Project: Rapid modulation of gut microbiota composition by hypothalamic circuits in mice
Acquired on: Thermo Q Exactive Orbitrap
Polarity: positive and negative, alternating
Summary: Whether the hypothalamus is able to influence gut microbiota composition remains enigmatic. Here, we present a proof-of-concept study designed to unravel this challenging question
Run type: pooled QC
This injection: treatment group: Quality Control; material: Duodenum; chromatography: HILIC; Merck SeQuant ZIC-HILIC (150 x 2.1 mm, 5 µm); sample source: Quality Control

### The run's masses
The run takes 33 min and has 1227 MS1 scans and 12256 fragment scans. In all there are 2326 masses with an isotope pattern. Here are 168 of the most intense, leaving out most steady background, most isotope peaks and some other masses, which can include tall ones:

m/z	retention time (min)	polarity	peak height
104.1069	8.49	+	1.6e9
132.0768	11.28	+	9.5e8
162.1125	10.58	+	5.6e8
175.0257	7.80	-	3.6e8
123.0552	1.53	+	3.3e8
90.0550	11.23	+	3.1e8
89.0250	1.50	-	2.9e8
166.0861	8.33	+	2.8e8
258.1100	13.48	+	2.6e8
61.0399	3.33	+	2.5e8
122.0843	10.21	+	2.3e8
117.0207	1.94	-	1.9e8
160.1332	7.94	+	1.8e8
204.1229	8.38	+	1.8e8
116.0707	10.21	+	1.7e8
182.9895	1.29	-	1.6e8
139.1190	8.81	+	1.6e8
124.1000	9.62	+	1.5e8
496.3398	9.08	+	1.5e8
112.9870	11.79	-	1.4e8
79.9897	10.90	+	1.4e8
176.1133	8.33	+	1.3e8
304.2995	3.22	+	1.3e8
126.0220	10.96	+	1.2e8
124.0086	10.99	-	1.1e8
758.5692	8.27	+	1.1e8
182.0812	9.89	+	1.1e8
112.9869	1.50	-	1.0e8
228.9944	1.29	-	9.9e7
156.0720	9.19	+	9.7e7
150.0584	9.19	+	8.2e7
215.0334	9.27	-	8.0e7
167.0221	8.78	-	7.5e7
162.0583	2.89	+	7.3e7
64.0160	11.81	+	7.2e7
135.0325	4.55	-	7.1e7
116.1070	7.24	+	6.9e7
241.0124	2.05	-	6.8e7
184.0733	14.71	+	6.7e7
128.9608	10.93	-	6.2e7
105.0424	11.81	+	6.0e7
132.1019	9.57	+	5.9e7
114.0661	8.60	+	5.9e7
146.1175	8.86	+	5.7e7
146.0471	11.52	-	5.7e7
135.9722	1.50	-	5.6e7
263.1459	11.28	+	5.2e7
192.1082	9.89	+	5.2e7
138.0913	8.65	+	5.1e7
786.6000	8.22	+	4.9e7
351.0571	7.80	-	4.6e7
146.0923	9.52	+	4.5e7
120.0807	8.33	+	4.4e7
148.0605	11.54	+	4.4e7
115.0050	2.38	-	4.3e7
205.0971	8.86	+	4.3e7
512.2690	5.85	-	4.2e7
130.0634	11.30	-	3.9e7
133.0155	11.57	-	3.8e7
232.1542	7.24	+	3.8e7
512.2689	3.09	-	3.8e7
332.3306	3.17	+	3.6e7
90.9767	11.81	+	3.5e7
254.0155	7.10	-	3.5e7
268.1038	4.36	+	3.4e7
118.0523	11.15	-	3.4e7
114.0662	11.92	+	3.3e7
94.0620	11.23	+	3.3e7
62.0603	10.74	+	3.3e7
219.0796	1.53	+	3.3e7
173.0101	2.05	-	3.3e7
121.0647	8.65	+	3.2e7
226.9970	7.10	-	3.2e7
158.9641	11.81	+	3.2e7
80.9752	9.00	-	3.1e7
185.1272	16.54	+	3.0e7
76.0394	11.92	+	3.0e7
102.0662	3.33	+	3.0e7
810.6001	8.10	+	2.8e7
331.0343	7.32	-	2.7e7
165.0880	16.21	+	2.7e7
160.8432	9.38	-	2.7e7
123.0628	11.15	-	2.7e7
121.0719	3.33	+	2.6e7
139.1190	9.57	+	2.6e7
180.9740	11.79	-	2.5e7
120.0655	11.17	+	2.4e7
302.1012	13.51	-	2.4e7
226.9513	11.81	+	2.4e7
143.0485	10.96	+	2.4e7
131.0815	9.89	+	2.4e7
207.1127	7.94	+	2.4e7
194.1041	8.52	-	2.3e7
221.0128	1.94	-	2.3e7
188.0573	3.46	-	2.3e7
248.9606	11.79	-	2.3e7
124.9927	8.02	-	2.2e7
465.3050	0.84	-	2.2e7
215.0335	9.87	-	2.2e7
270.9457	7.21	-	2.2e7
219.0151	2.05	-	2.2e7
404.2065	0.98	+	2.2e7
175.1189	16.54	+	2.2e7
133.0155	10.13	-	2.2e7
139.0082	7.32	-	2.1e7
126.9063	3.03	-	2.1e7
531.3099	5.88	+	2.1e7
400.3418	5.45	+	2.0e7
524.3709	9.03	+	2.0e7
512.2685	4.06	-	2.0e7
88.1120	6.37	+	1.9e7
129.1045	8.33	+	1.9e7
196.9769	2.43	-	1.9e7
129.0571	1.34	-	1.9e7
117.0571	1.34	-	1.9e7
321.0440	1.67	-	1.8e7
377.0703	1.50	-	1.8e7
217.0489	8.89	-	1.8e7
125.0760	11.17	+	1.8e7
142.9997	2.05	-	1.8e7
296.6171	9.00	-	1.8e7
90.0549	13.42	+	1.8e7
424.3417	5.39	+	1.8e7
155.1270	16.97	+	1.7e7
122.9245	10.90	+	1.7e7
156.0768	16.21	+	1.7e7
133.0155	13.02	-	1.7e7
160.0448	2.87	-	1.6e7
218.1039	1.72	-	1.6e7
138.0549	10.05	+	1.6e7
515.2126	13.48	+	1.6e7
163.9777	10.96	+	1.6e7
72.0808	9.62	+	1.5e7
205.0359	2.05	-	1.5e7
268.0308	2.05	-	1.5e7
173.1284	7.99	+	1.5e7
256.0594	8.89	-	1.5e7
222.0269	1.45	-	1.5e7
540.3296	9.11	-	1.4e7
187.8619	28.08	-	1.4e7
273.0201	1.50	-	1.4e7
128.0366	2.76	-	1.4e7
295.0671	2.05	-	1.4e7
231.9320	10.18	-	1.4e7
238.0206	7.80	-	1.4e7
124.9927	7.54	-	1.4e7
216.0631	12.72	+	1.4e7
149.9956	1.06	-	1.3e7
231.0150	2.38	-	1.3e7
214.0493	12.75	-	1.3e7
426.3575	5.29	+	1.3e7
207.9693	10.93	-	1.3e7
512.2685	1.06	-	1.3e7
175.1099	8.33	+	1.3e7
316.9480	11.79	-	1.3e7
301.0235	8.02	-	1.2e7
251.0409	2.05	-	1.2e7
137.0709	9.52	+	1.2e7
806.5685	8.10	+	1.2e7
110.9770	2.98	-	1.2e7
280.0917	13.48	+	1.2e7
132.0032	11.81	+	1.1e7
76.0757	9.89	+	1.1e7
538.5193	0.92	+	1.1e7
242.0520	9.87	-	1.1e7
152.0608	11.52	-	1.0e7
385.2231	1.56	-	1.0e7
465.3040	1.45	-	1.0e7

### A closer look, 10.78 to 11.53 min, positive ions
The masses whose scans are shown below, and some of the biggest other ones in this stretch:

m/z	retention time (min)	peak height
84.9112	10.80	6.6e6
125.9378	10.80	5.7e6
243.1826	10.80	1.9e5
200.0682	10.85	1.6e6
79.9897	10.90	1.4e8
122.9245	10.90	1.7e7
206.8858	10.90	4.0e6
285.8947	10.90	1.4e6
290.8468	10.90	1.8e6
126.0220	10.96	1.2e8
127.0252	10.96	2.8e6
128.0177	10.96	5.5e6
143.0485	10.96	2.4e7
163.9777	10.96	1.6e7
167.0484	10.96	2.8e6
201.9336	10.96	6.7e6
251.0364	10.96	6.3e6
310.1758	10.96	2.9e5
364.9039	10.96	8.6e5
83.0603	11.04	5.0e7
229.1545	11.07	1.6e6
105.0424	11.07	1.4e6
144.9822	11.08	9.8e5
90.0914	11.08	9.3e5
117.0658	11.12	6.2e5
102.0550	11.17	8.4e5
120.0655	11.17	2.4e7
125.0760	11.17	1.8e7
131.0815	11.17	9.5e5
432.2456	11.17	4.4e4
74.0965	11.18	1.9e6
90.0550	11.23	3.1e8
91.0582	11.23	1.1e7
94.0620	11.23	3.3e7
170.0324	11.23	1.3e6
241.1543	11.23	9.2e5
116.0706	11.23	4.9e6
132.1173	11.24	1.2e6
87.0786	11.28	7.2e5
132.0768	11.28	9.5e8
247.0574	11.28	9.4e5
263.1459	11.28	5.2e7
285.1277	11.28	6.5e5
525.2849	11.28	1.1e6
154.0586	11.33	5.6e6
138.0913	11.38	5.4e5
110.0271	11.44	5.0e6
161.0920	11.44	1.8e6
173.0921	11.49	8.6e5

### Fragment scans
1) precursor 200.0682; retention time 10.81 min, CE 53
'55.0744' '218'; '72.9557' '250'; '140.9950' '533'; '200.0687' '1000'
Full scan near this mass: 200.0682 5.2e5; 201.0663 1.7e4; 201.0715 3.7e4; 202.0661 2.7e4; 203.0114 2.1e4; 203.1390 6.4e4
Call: Ion C7H15KNO3+, likely [M+K]+ of C7H15NO3; structure open. Another ion of the same compound would help confirm this. Estimated probability 0.76.
Fragment ions: 140.9950 C4H6KO3+ (loss of C3H9N); 200.0687 C7H15KNO3+ (precursor)

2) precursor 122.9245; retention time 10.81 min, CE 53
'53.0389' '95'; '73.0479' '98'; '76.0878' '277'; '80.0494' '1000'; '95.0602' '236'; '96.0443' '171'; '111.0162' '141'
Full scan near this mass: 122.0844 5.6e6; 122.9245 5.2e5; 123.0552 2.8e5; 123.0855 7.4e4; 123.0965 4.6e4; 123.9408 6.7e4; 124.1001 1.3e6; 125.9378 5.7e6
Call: No annotation.

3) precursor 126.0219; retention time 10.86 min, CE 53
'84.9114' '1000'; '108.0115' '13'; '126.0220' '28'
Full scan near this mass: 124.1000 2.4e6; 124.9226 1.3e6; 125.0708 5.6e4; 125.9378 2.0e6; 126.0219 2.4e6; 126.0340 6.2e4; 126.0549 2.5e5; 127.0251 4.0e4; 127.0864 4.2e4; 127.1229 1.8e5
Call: The ion is C2H8NO3S+. This scan alone may not settle the call. Much of the strong signal is not assigned to this ion. The spectrum may be mixed.

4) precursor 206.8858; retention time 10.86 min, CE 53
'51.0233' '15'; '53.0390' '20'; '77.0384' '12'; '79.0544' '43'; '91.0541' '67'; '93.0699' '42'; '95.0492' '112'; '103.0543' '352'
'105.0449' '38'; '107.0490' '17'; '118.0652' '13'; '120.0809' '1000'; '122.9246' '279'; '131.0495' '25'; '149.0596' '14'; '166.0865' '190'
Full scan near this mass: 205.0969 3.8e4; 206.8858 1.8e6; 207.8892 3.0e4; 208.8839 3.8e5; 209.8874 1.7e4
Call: Unknown.

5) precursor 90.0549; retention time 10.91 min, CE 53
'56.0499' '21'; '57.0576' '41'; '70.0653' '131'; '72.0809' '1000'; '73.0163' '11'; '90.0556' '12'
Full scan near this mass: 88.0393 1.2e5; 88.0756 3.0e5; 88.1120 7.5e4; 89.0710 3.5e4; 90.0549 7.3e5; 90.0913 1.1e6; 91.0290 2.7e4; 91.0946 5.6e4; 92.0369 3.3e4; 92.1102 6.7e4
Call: The ion is C3H8NO2+. Much of the strong signal is not assigned to this ion. The spectrum may be mixed.

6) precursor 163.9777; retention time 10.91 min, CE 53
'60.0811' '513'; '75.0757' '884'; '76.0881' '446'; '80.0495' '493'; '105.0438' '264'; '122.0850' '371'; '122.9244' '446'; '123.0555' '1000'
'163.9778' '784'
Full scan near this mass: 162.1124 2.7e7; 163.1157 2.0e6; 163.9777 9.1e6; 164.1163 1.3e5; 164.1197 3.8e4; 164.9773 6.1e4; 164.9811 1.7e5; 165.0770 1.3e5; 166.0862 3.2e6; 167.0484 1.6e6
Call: Tentative composition C2H7KNO3S+. Another ion of the same compound would help confirm this. Much of the strong signal is not assigned to this ion.

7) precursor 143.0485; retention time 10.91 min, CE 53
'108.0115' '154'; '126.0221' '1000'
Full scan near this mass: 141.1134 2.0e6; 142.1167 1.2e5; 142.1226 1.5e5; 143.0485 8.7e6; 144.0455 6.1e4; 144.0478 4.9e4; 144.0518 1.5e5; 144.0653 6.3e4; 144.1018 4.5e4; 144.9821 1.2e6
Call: Likely Taurine, NCCS(=O)(=O)O (C2H7NO3S, [M+NH4]+). Estimated probability 0.78.
Candidates for C2H7NO3S [M+NH4]+, with the chance of each: Taurine, NCCS(=O)(=O)O: 0.78; not listed: 0.22
Fragment ions: 108.0115 C2H6NO2S+ (loss of H2O + NH3); 126.0221 C2H8NO3S+ (loss of NH3)

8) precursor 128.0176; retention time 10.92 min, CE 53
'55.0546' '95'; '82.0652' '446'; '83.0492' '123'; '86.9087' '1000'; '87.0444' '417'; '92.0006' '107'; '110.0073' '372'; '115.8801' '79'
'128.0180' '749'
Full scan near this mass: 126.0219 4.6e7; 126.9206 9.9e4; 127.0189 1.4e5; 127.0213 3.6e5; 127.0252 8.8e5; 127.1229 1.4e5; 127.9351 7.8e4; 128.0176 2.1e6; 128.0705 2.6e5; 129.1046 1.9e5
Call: Precursor loses H2O to 110.0073.

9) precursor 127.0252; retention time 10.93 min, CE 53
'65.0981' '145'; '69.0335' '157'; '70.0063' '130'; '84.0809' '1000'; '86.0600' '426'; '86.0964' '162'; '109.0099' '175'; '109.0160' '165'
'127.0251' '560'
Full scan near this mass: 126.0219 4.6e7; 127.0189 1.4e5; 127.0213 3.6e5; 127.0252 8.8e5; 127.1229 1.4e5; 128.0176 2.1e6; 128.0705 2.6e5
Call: The ion is C2H8NO3S+. The selected precursor is its M+1 isotope peak.

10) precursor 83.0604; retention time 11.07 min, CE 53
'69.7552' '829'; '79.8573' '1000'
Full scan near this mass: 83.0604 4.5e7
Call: The ion is C4H7N2+. This scan alone may not settle the call. Much of the strong signal is not assigned to this ion.

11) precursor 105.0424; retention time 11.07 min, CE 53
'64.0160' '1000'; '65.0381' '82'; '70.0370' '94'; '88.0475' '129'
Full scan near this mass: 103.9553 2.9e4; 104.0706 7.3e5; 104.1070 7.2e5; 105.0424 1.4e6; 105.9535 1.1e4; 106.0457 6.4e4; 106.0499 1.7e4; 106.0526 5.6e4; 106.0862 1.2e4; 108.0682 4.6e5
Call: Tentative composition C4H6N2Na+. Estimated probability 0.52.
Fragment ions: 64.0160 C2H3NNa+ (loss of C2H3N)

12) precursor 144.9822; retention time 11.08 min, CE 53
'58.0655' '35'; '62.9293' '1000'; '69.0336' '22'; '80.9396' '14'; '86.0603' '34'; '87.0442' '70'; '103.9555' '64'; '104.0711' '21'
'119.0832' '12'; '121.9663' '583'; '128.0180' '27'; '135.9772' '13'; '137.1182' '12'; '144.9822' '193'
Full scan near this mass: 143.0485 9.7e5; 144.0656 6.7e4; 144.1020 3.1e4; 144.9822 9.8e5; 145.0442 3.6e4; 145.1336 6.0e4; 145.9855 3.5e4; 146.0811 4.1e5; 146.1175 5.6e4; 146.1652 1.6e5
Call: Likely inorganic or metal-containing ion. Estimated probability 0.80.

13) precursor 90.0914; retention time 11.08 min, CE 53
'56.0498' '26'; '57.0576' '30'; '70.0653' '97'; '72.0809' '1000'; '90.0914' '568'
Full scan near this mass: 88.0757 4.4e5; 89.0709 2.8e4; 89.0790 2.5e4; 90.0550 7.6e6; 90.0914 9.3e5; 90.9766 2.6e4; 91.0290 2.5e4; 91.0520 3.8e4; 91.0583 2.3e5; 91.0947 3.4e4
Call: Likely Dimethylethanolamine, CN(C)CCO (C4H11NO, [M+H]+). Estimated probability 0.77. The spectrum may be mixed.
Candidates for C4H11NO [M+H]+, with the chance of each: Dimethylethanolamine, CN(C)CCO: 0.77; not listed: 0.23
Fragment ions: 72.0809 C4H10N+ (loss of H2O); 90.0914 C4H12NO+ (precursor)

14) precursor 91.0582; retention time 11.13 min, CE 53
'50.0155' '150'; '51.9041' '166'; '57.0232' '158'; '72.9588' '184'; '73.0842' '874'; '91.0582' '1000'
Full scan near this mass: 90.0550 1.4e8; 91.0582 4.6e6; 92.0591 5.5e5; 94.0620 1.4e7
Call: The ion is C3H8NO2+. The selected precursor is its M+1 isotope peak.

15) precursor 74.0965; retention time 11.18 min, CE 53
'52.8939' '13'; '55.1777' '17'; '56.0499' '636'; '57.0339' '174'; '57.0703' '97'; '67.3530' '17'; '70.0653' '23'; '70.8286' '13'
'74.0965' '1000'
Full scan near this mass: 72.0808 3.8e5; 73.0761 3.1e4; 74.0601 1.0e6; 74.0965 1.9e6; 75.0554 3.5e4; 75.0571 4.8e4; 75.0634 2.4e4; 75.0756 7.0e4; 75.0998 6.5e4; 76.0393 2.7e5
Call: Tentative composition C4H12N+.

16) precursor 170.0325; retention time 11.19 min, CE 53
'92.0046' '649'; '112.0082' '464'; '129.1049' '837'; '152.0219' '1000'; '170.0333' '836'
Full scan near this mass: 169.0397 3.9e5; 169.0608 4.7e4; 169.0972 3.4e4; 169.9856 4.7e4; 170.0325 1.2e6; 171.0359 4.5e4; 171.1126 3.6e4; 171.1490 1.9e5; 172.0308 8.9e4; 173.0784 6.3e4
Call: The ion is C4H9KN3O2+. Another ion of the same compound would help confirm this. Much of the strong signal is not assigned to this ion.

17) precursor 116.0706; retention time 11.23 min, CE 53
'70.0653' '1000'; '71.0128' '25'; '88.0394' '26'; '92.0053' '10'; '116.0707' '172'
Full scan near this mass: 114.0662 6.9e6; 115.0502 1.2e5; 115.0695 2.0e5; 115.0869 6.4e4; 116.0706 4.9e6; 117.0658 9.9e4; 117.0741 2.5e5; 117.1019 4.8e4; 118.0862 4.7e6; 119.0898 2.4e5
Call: Ion C5H10NO2+, likely [M+H]+ of C5H9NO2; structure open. Estimated probability 0.77.
Candidates for C5H9NO2 [M+H]+, with the chance of each: Proline, O=C(O)C1CCCN1: 0.17; not listed: 0.83
Fragment ions: 70.0653 C4H8N+ (loss of CH2O2); 116.0707 C5H10NO2+ (precursor)

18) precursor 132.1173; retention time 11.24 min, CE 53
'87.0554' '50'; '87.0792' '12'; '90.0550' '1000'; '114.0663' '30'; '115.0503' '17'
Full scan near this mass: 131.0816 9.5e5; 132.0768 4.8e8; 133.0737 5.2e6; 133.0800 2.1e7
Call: Unassigned. The spectrum may be mixed.

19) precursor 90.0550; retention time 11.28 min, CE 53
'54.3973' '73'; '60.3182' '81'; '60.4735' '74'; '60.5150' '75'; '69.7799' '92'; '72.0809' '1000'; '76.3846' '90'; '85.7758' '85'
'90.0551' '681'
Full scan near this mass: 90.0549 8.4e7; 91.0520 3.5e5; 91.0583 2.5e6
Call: The ion is C3H8NO2+. This scan alone may not settle the call.

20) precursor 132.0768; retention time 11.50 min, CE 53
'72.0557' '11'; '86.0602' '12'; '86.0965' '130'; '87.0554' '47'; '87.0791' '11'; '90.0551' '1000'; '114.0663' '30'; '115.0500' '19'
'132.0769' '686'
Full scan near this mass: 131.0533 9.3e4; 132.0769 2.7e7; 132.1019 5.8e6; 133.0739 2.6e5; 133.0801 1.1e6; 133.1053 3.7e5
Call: This mass peaks at the same time as that of scan 16, and together they fit one molecule, C4H9N3O2, as [M+K]+ there and [M+H]+ here. Level 2: Creatine | C4H9N3O2 | [M+H]+ | CN(CC(=O)O)C(=N)N.
Fragment ions: 87.0554 C3H7N2O+ (loss of CH3NO); 90.0551 C3H8NO2+ (loss of CH2N2); 114.0663 C4H8N3O+ (loss of H2O); 115.0500 C4H7N2O2+ (loss of NH3); 132.0769 C4H10N3O2+ (precursor)

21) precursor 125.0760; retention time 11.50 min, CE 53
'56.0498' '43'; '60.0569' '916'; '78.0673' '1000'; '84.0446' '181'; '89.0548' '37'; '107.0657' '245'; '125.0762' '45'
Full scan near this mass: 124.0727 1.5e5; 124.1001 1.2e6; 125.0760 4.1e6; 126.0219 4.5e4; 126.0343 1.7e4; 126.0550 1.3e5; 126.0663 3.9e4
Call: Precursor loses H2O to 107.0657.

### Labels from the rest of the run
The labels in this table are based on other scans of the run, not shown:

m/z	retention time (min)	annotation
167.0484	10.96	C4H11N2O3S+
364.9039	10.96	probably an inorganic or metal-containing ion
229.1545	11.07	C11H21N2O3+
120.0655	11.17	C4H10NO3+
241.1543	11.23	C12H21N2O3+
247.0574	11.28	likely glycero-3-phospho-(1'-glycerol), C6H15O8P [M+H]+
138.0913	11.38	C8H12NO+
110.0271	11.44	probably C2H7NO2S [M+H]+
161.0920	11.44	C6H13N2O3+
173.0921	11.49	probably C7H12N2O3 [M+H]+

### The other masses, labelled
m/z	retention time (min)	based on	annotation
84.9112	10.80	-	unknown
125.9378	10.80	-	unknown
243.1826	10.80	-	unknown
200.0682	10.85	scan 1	probably C7H15NO3 [M+K]+
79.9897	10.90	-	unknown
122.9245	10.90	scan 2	unknown
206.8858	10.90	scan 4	unknown
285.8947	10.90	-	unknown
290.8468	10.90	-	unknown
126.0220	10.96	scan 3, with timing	probably [M+H]+ of the molecule that gives 143.0485 (likely Taurine)
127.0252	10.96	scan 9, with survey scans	probably an isotope peak of 126.0220
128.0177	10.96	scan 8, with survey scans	probably an isotope peak of 126.0220
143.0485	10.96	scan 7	likely Taurine, C2H7NO3S [M+NH4]+
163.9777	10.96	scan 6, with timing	probably [M+K]+ of the molecule that gives 143.0485 (likely Taurine)
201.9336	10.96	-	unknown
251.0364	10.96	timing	probably [2M+H]+ of the molecule that gives 143.0485 (likely Taurine)
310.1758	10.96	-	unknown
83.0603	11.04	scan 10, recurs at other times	probably C4H7N2+ (the spectrum may be mixed) (perhaps background, or a peak's tail)
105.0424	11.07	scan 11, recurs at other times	tentatively C4H6N2Na+ (perhaps background, or a peak's tail)
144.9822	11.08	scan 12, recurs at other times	probably an inorganic or metal-containing ion (perhaps background, or a peak's tail)
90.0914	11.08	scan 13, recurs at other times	likely Dimethylethanolamine, C4H11NO [M+H]+ (the spectrum may be mixed) (perhaps background, or a peak's tail)
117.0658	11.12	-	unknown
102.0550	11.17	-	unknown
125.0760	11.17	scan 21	unknown
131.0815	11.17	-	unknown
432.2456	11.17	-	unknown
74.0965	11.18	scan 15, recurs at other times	tentatively C4H12N+ (perhaps background, or a peak's tail)
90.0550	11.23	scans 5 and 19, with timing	C3H8NO2+, probably an in-source fragment of the molecule that gives 132.0768 (putatively Creatine)
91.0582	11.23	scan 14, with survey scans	probably an isotope peak of 90.0550
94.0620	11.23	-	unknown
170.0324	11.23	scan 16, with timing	probably [M+K]+ of the molecule that gives 132.0768 (putatively Creatine)
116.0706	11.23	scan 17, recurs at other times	probably C5H9NO2 [M+H]+ (perhaps background, or a peak's tail)
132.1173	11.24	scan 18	unknown
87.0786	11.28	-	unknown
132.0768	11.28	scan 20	putatively Creatine, C4H9N3O2 [M+H]+
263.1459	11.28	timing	probably [2M+H]+ of the molecule that gives 132.0768 (putatively Creatine)
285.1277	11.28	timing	probably [2M+Na]+ of the molecule that gives 132.0768 (putatively Creatine)
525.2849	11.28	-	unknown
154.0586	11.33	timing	probably [M+Na]+ of the molecule that gives 132.0768 (putatively Creatine)

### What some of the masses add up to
- At 10.96 min, 4 masses probably come from one molecule, likely Taurine (C2H7NO3S): 143.0485 [M+NH4]+, 126.0220 [M+H]+, 163.9777 [M+K]+ and 251.0364 [2M+H]+.
- At 11.28 min, 6 masses probably come from one molecule, putatively Creatine (C4H9N3O2): 132.0768 [M+H]+, 154.0586 [M+Na]+, 170.0324 [M+K]+, 263.1459 [2M+H]+, 285.1277 [2M+Na]+ and 90.0550 fragment.